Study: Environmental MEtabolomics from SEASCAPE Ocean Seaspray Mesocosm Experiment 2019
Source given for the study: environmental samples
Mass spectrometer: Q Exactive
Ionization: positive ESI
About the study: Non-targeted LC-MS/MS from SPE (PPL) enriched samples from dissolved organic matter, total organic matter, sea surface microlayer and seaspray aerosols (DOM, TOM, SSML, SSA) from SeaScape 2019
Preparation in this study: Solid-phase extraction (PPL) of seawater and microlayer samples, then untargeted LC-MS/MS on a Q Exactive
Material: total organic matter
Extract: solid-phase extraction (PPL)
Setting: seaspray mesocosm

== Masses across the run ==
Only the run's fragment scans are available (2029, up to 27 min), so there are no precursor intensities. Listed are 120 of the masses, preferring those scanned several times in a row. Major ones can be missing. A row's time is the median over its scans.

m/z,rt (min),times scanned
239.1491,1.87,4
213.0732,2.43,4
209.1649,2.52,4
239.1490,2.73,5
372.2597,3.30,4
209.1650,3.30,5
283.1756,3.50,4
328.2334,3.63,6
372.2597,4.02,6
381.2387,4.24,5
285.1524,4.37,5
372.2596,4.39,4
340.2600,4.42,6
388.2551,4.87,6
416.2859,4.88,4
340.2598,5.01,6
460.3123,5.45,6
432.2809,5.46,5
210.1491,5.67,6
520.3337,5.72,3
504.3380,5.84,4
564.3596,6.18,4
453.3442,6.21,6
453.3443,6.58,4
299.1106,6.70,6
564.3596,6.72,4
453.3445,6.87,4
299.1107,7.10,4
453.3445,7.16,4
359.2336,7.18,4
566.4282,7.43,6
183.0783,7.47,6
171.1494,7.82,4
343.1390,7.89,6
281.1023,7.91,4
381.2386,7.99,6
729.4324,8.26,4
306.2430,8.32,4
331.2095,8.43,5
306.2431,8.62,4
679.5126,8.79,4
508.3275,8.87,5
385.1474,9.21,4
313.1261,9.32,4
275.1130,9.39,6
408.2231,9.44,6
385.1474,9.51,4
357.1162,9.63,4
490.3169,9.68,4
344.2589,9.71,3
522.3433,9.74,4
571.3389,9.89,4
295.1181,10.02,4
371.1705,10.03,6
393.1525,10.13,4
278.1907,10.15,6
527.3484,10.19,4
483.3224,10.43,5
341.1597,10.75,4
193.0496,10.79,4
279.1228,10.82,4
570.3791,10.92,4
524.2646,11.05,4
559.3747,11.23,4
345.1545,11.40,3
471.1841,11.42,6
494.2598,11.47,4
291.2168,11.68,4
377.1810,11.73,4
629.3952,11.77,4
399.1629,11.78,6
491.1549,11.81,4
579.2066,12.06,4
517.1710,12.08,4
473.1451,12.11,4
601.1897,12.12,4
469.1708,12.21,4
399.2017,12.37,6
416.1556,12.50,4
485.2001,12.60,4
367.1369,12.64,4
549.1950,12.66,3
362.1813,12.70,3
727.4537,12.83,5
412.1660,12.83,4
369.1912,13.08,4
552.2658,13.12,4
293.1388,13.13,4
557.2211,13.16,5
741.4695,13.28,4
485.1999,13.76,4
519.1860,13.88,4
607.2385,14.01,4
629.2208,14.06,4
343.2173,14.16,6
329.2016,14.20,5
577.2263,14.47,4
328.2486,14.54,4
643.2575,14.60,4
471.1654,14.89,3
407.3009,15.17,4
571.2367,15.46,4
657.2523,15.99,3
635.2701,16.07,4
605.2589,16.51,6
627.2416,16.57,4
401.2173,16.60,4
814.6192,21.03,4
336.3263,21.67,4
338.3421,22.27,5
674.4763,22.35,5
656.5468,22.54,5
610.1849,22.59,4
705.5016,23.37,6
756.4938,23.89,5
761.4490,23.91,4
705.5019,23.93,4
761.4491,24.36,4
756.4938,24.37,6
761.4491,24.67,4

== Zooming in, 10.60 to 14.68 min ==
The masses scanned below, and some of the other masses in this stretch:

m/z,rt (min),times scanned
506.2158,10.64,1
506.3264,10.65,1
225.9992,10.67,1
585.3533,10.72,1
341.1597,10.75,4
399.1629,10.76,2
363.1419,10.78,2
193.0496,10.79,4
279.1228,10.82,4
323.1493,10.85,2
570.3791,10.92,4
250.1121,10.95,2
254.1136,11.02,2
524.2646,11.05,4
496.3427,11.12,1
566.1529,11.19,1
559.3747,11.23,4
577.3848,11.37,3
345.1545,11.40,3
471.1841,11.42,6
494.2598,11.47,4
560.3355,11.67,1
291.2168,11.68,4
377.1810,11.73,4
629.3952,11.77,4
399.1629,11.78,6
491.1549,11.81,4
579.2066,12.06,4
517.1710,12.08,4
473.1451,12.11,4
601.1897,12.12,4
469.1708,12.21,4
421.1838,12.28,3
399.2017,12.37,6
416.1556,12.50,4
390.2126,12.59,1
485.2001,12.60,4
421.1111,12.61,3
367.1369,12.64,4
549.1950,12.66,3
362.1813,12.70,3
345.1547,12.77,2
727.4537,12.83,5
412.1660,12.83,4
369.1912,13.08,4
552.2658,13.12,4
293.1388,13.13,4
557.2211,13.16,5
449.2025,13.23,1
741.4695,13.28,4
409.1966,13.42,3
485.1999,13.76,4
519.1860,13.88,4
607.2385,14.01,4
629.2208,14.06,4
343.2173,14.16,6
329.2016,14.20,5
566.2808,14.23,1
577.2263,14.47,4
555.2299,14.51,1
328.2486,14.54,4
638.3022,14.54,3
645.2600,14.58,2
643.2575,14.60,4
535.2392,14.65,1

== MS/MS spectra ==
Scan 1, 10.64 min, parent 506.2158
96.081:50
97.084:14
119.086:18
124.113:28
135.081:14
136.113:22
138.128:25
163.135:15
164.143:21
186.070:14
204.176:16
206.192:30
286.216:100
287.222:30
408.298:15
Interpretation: Fragments with one fitting formula: 164.143 C11H18N+, 138.128 C9H16N+, 135.081 C9H11O+, 124.113 C8H14N+, 96.081 C6H10N+.

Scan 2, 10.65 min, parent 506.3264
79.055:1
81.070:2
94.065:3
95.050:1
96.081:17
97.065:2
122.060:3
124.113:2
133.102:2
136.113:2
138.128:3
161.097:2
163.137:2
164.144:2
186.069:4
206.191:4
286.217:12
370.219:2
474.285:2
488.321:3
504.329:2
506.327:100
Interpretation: Fragments with one fitting formula: 164.144 C11H18N+, 138.128 C9H16N+, 122.060 C7H8NO+, 97.065 C6H9O+, 96.081 C6H10N+, 94.065 C6H8N+, 81.070 C6H9+, 79.055 C6H7+.

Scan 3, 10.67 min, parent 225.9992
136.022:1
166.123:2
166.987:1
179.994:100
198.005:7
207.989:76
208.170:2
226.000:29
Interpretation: Likely 2-(1,3-benzothiazol-2-ylsulfanyl)acetic acid, O=C(O)CSc1nc2ccccc2s1 (C9H7NO2S2, [M+H]+). Estimated probability 0.79. Likely class: Benzothiazoles.
Assigned peaks:
179.994 = C8H6NS2+ loss of CH2O2
198.005 = C8H8NOS2+ loss of CO
207.989 = C9H6NOS2+ loss of H2O
226.000 = precursor
Candidates for C9H7NO2S2 [M+H]+, with the chance of each:
2-(1,3-benzothiazol-2-ylsulfanyl)acetic acid, O=C(O)CSc1nc2ccccc2s1, p=0.79
something else, p=0.21

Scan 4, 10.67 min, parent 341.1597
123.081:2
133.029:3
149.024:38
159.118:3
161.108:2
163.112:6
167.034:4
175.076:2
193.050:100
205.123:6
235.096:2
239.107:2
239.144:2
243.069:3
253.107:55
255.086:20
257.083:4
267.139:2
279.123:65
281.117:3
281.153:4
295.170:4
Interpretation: C17H25O7+; most likely C17H24O7 as [M+H]+. No structure assigned. Estimated probability 0.95. Likely class: Benzene and substituted derivatives.
Assigned peaks:
149.024 = C8H5O3+
163.112 = C11H15O+
167.034 = C8H7O4+
193.050 = C10H9O4+
205.123 = C13H17O2+
253.107 = C13H17O5+ loss of C4H8O2
255.086 = C12H15O6+ loss of C5H10O
279.123 = C15H19O5+ loss of C2H6O2

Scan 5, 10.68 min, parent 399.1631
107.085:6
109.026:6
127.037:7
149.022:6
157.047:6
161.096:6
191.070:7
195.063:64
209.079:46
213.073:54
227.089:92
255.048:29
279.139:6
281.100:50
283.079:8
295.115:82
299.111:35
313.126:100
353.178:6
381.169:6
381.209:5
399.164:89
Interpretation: C17H28NaO9+; most likely C17H28O9 as [M+Na]+. No structure assigned. Estimated probability 0.96.
Assigned peaks:
107.085 = C8H11+
109.026 = C4H6NaO2+
127.037 = C4H8NaO3+
149.022 = C8H5O3+
157.047 = C5H10NaO4+
161.096 = C11H13O+
191.070 = C11H11O3+
195.063 = C8H12NaO4+
209.079 = C9H14NaO4+
213.073 = C8H14NaO5+
227.089 = C9H16NaO5+
255.048 = C9H12NaO7+
281.100 = C12H18NaO6+
283.079 = C11H16NaO7+
295.115 = C13H20NaO6+
299.111 = C12H20NaO7+
313.126 = C13H22NaO7+ loss of C4H6O2
399.164 = precursor
Candidates for C17H28O9 [M+Na]+, with the chance of each:
COC(=O)CC(C)OC(=O)CC(C)OC(=O)CC(C)OC(=O)CC(C)O (in silico), p=0.20
something else, p=0.80

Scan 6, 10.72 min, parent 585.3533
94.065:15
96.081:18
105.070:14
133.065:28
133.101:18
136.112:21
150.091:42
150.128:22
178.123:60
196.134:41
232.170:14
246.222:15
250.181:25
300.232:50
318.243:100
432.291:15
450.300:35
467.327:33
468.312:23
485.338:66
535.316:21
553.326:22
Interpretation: C33H49N2O7+; most likely C33H48N2O7 as [M+H]+. No structure assigned. This scan alone may not settle the call. Estimated probability 0.79.
Assigned peaks:
94.065 = C6H8N+
96.081 = C6H10N+
105.070 = C8H9+
133.065 = C9H9O+
133.101 = C10H13+
136.112 = C9H14N+
150.091 = C9H12NO+
150.128 = C10H16N+
178.123 = C11H16NO+
196.134 = C11H18NO2+
232.170 = C15H22NO+
246.222 = C17H28N+
250.181 = C15H24NO2+
300.232 = C20H30NO+
318.243 = C20H32NO2+
432.291 = C29H38NO2+
450.300 = C29H40NO3+
467.327 = C29H43N2O3+
468.312 = C29H42NO4+
485.338 = C29H45N2O4+
553.326 = C32H45N2O6+ loss of CH4O

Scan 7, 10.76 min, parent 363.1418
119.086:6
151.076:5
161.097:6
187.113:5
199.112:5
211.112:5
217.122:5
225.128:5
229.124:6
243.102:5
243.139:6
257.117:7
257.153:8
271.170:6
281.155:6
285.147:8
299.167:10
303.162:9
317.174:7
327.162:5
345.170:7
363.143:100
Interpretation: Appears at about the same time as scan 4, and the two masses fit one molecule, C17H24O7, as [M+H]+ there and [M+Na]+ here. That would make the ion C17H24NaO7+.
Assigned peaks:
119.086 = C9H11+
151.076 = C9H11O2+
161.097 = C11H13O+
187.113 = C13H15O+
199.112 = C14H15O+
211.112 = C15H15O+
217.122 = C14H17O2+
225.128 = C16H17O+
243.102 = C15H15O3+
243.139 = C16H19O2+
257.117 = C16H17O3+
285.147 = C16H22NaO3+ loss of CH2O4
363.143 = precursor

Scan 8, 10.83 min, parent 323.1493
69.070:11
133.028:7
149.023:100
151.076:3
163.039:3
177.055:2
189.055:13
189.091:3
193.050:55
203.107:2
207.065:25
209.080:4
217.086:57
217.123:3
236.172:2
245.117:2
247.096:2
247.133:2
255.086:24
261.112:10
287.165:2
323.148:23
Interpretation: C17H23O6+; most likely C17H22O6 as [M+H]+. No structure assigned. Estimated probability 0.85. Likely class: Benzene and substituted derivatives.
Assigned peaks:
69.070 = C5H9+
133.028 = C8H5O2+
149.023 = C8H5O3+
189.055 = C11H9O3+
193.050 = C10H9O4+
207.065 = C11H11O4+
209.080 = C11H13O4+
217.086 = C13H13O3+
255.086 = C12H15O6+ loss of C5H8
261.112 = C15H17O4+ loss of C2H6O2
323.148 = precursor

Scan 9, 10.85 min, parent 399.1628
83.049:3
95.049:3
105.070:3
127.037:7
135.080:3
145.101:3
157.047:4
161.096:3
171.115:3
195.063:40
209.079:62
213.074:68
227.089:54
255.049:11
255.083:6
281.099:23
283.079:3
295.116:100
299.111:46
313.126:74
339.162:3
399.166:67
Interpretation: Formula candidates: C17H28NaO9+ 0.41.

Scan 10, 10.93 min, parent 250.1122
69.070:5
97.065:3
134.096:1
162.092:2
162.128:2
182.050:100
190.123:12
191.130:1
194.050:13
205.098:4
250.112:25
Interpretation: Likely N-(3-methylbut-2-enyl)-2-methylsulfanyl-7H-purin-6-amine, CSc1nc(NCC=C(C)C)c2[nH]cnc2n1 (C11H15N5S, [M+H]+). Estimated probability 0.76. Likely class: Imidazopyrimidines.
Assigned peaks:
69.070 = C5H9+
182.050 = C6H8N5S+ loss of C5H8
194.050 = C7H8N5S+ loss of C4H8
250.112 = precursor
Candidates for C11H15N5S [M+H]+, with the chance of each:
N-(3-methylbut-2-enyl)-2-methylsulfanyl-7H-purin-6-amine, CSc1nc(NCC=C(C)C)c2[nH]cnc2n1, p=0.76
something else, p=0.24

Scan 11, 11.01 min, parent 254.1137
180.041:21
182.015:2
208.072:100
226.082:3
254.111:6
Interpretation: C11H16N3O4+; most likely C11H15N3O4 as [M+H]+. No structure assigned. Estimated probability 0.75.
Assigned peaks:
180.041 = C7H6N3O3+ loss of C4H10O
208.072 = C9H10N3O3+ loss of C2H6O
254.111 = precursor
Candidates for C11H15N3O4 [M+H]+, with the chance of each:
diethyl 2-[(1H-pyrazol-5-ylamino)methylidene]propanedioate, CCOC(=O)C(=CNc1ccn[nH]1)C(=O)OCC, p=0.06
diethyl 2,6-diaminopyridine-3,5-dicarboxylate, CCOC(=O)c1cc(C(=O)OCC)c(N)nc1N, p=0.05
something else, p=0.89

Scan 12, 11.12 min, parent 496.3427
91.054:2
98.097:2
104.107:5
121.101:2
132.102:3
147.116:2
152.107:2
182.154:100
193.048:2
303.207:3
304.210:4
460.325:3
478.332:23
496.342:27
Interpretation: Level 4: C31H46NO4+.
Assigned peaks:
104.107 = C5H14NO+
182.154 = C11H20NO+
478.332 = C31H44NO3+ loss of H2O
496.342 = precursor

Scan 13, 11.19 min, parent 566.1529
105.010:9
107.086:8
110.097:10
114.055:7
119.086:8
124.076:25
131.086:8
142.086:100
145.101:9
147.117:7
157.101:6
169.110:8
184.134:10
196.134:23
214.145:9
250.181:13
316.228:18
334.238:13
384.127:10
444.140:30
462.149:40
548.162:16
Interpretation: Fragments with one fitting formula: 157.101 C12H13+, 147.117 C11H15+, 145.101 C11H13+, 142.086 C7H12NO2+, 131.086 C10H11+, 124.076 C7H10NO+, 119.086 C9H11+, 114.055 C5H8NO2+, 107.086 C8H11+.

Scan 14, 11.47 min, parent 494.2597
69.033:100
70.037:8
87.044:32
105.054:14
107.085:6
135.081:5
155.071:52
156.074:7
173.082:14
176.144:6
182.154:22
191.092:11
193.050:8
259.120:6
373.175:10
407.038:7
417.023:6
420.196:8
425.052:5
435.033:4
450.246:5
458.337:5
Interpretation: Composition C22H40NO11+; not identified further. Estimated probability 0.99. Likely class: Carboxylic acids and derivatives.
Assigned peaks:
69.033 = C4H5O+
87.044 = C4H7O2+
105.054 = C4H9O3+
107.085 = C8H11+
135.081 = C9H11O+
155.071 = C8H11O3+
173.082 = C8H13O4+
176.144 = C12H18N+
182.154 = C11H20NO+
191.092 = C8H15O5+
193.050 = C10H9O4+

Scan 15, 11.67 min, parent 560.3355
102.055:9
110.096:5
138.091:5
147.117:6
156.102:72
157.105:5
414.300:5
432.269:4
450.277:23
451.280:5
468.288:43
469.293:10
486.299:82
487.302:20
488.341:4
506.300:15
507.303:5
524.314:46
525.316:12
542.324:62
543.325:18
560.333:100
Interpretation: Formula only (level 4): C28H50NO8P, [M+H]+.
Assigned peaks:
102.055 = C4H8NO2+
110.096 = C7H12N+
138.091 = C8H12NO+
147.117 = C11H15+
156.102 = C8H14NO2+
414.300 = C26H40NO3+
450.277 = C25H41NO4P+
468.288 = C25H43NO5P+ loss of C3H8O3
486.299 = C25H45NO6P+ loss of C3H6O2
524.314 = C28H47NO6P+ loss of 2 H2O
542.324 = C28H49NO7P+ loss of H2O
560.333 = precursor

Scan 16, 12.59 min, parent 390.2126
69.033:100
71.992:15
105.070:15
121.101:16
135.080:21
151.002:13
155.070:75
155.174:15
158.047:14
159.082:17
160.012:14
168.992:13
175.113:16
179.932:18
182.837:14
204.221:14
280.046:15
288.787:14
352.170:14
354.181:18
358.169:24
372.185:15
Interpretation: Formula candidates: C18H32NO8+ 0.12. Fragments with one fitting formula: 155.070 C8H11O3+, 121.101 C9H13+, 105.070 C8H9+, 69.033 C4H5O+.

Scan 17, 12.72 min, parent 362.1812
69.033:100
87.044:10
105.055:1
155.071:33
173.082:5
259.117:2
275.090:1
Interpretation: C16H28NO8+; most likely C16H24O8 as [M+NH4]+. No structure assigned. Estimated probability 0.99.
Assigned peaks:
69.033 = C4H5O+
87.044 = C4H7O2+
155.071 = C8H11O3+
173.082 = C8H13O4+
Candidates for C16H24O8 [M+NH4]+, with the chance of each:
CC1CC(=O)OC(C)CC(=O)OC(C)CC(=O)OC(C)CC(=O)O1, p=0.48
CC=CC(=O)OC(C)CC(=O)OC(C)CC(=O)OC(C)CC(=O)O (in silico), p=0.03
something else, p=0.49

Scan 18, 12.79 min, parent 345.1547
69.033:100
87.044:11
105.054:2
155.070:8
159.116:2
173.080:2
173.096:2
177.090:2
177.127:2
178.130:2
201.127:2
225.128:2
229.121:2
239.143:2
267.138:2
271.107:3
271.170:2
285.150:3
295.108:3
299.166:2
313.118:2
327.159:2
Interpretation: Elutes with scan 17, and together they fit one molecule, C16H24O8, as [M+NH4]+ there and [M+H]+ here. [M+H]+ of C16H24O8; best candidate, uncertain: CC1CC(=O)OC(C)CC(=O)OC(C)CC(=O)OC(C)CC(=O)O1. This ion alone may not settle the call. Estimated probability 0.64.
Assigned peaks:
69.033 = C4H5O+
87.044 = C4H7O2+
155.070 = C8H11O3+

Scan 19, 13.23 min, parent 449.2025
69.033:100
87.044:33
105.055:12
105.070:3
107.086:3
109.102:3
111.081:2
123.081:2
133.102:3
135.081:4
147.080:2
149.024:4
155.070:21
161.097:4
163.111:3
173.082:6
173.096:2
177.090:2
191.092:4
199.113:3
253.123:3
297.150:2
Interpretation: C20H33O11+; most likely C20H32O11 as [M+H]+. No structure assigned. Estimated probability 0.94. Likely class: Carboxylic acids and derivatives.
Assigned peaks:
69.033 = C4H5O+
87.044 = C4H7O2+
105.055 = C4H9O3+
135.081 = C9H11O+
149.024 = C8H5O3+
155.070 = C8H11O3+
161.097 = C11H13O+
173.082 = C8H13O4+
191.092 = C8H15O5+
Candidates for C20H32O11 [M+H]+, with the chance of each:
CC(O)CC(=O)OC(C)CC(=O)OC(C)CC(=O)OC(C)CC(=O)OC(C)CC(=O)O, p=0.52
something else, p=0.48

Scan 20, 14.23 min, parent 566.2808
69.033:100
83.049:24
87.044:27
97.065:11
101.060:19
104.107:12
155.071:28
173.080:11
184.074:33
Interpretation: Fragments with one fitting formula: 104.107 C5H14NO+, 101.060 C5H9O2+, 97.065 C6H9O+, 87.044 C4H7O2+, 83.049 C5H7O+, 69.033 C4H5O+.

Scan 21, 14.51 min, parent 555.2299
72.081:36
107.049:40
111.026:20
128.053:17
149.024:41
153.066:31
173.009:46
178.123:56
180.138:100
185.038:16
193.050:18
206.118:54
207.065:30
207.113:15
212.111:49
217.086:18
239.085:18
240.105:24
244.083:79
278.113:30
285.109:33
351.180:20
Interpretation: Ion formula probably C25H39N4O6S2+. Estimated probability 0.67.
Assigned peaks:
72.081 = C4H10N+
107.049 = C7H7O+
111.026 = C6H7S+
128.053 = C6H10NS+
149.024 = C8H5O3+
153.066 = C7H9N2O2+
178.123 = C11H16NO+
180.138 = C11H18NO+
193.050 = C10H9O4+
206.118 = C12H16NO2+
207.065 = C11H11O4+
207.113 = C11H15N2O2+
212.111 = C11H18NOS+
217.086 = C13H13O3+
240.105 = C12H18NO2S+
244.083 = C11H18NOS2+
278.113 = C13H16N3O4+
285.109 = C13H21N2OS2+
351.180 = C19H27O6+
Candidates for C25H38N4O6S2 [M+H]+, with the chance of each:
CC=C1NC(=O)C2CCSSCCC=CC(CC(=O)NC(C(C)C)C(=O)N2)OC(=O)C(C(C)C)NC1=O, p=0.08
CC=C1NC(=O)C2CSSCCC=CC(CC(=O)NC(C(C)C)C(=O)N2)OC(=O)C(C(C)CC)NC1=O (in silico), p=0.04
something else, p=0.88

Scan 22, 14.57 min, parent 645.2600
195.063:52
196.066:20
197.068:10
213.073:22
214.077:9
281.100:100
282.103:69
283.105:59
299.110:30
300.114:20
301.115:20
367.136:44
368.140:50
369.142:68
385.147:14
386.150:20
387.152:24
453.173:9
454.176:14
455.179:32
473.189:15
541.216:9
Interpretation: Formula candidates: C25H42N4NaO14+ 0.10.

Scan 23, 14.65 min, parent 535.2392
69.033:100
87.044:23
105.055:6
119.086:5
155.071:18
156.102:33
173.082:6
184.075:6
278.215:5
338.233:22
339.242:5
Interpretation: Tentatively CC(O)CC(=O)OC(C)CC(=O)OC(C)CC(=O)OC(C)CC(=O)OC(C)CC(=O)OC(C)CC(=O)O or a related isomer (C24H38O13, [M+H]+). Estimated probability 0.51.
Assigned peaks:
69.033 = C4H5O+
87.044 = C4H7O2+
105.055 = C4H9O3+
119.086 = C9H11+
155.071 = C8H11O3+
Candidates for C24H38O13 [M+H]+, with the chance of each:
CC(O)CC(=O)OC(C)CC(=O)OC(C)CC(=O)OC(C)CC(=O)OC(C)CC(=O)OC(C)CC(=O)O, p=0.41
something else, p=0.59

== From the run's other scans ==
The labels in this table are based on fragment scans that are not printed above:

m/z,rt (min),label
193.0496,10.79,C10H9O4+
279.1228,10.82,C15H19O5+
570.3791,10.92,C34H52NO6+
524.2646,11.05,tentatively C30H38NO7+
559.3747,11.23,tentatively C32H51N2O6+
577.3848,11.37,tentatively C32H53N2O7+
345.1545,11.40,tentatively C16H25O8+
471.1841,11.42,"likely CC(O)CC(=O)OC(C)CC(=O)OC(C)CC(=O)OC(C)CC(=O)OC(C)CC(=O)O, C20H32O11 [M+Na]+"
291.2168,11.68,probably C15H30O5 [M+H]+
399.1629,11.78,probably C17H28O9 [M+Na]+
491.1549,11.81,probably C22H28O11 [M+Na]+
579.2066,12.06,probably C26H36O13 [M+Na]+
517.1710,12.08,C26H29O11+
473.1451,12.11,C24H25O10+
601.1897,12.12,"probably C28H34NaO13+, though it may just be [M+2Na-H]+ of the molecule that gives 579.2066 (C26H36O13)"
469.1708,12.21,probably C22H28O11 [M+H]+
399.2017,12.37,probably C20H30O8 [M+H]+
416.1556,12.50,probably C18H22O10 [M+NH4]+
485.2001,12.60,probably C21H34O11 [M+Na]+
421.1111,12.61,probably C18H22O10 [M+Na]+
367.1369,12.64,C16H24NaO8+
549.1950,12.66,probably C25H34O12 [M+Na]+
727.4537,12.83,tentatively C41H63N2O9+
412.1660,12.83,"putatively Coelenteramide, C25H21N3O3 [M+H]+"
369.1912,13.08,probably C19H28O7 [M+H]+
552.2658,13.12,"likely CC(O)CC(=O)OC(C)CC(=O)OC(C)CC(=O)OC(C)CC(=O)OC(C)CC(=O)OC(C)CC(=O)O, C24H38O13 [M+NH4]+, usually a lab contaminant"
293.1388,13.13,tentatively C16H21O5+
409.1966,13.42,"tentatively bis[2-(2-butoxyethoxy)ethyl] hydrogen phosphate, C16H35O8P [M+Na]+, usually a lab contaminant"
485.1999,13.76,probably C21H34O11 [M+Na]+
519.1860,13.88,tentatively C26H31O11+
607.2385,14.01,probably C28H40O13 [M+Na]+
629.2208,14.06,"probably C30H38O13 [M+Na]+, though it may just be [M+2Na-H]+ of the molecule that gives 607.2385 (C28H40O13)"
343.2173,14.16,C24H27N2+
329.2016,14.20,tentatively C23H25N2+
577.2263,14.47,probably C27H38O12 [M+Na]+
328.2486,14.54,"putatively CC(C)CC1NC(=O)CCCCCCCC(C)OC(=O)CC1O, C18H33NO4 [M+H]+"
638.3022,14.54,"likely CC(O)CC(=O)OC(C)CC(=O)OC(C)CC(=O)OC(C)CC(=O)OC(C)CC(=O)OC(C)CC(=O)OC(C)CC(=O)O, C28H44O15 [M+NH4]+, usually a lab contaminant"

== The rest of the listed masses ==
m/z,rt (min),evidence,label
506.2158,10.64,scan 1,no label
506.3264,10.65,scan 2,no label
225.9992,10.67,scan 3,"likely 2-(1,3-benzothiazol-2-ylsulfanyl)acetic acid, C9H7NO2S2 [M+H]+, usually a lab contaminant"
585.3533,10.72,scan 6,probably C33H48N2O7 [M+H]+
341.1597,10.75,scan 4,probably C17H24O7 [M+H]+
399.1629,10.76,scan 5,probably C17H28O9 [M+Na]+
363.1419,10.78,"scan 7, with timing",probably [M+Na]+ of the molecule that gives 341.1597 (C17H24O7)
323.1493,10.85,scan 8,probably C17H22O6 [M+H]+
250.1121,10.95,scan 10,"likely N-(3-methylbut-2-enyl)-2-methylsulfanyl-7H-purin-6-amine, C11H15N5S [M+H]+"
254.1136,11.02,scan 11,probably C11H15N3O4 [M+H]+
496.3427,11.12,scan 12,C31H46NO4+
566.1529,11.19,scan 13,no label
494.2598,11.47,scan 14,C22H40NO11+
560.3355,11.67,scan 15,probably C28H50NO8P [M+H]+
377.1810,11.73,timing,probably [M+H]+ of the molecule that gives 399.1629 (C17H28O9)
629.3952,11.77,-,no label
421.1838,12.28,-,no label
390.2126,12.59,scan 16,no label
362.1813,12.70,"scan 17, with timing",probably [M+NH4]+ of the molecule that gives 345.1547 (tentatively CC1CC(=O)OC(C)CC(=O)OC(C)CC(=O)OC(C)CC(=O)O1)
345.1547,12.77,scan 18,"tentatively CC1CC(=O)OC(C)CC(=O)OC(C)CC(=O)OC(C)CC(=O)O1, C16H24O8 [M+H]+"
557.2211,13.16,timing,"probably [M+Na]+ of the molecule that gives 552.2658 (C24H38O13), usually a lab contaminant"
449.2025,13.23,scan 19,probably C20H32O11 [M+H]+
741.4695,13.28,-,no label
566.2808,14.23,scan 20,no label
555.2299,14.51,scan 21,tentatively C25H39N4O6S2+
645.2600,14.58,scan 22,no label
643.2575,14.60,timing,"probably [M+Na]+ of the molecule that gives 638.3022 (C28H44O15), usually a lab contaminant"
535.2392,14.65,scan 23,"tentatively CC(O)CC(=O)OC(C)CC(=O)OC(C)CC(=O)OC(C)CC(=O)OC(C)CC(=O)OC(C)CC(=O)O or an isomer, C24H38O13 [M+H]+, usually a lab contaminant"

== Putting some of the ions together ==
- At 10.75 min, 2 masses probably come from one molecule, C17H24O7: 341.1597 [M+H]+ and 363.1419 [M+Na]+.
- At 11.78 min, 2 masses probably come from one molecule, C17H28O9: 399.1629 [M+Na]+ and 377.1810 [M+H]+.
- At 12.77 min, 2 masses probably come from one molecule, tentatively CC1CC(=O)OC(C)CC(=O)OC(C)CC(=O)OC(C)CC(=O)O1 (C16H24O8): 345.1547 [M+H]+ and 362.1813 [M+NH4]+.
- At 13.12 min, 2 masses probably come from one molecule, likely CC(O)CC(=O)OC(C)CC(=O)OC(C)CC(=O)OC(C)CC(=O)OC(C)CC(=O)OC(C)CC(=O)O (C24H38O13), usually a lab contaminant: 552.2658 [M+NH4]+ and 557.2211 [M+Na]+.
- At 14.54 min, 2 masses probably come from one molecule, likely CC(O)CC(=O)OC(C)CC(=O)OC(C)CC(=O)OC(C)CC(=O)OC(C)CC(=O)OC(C)CC(=O)OC(C)CC(=O)O (C28H44O15), usually a lab contaminant: 638.3022 [M+NH4]+ and 643.2575 [M+Na]+.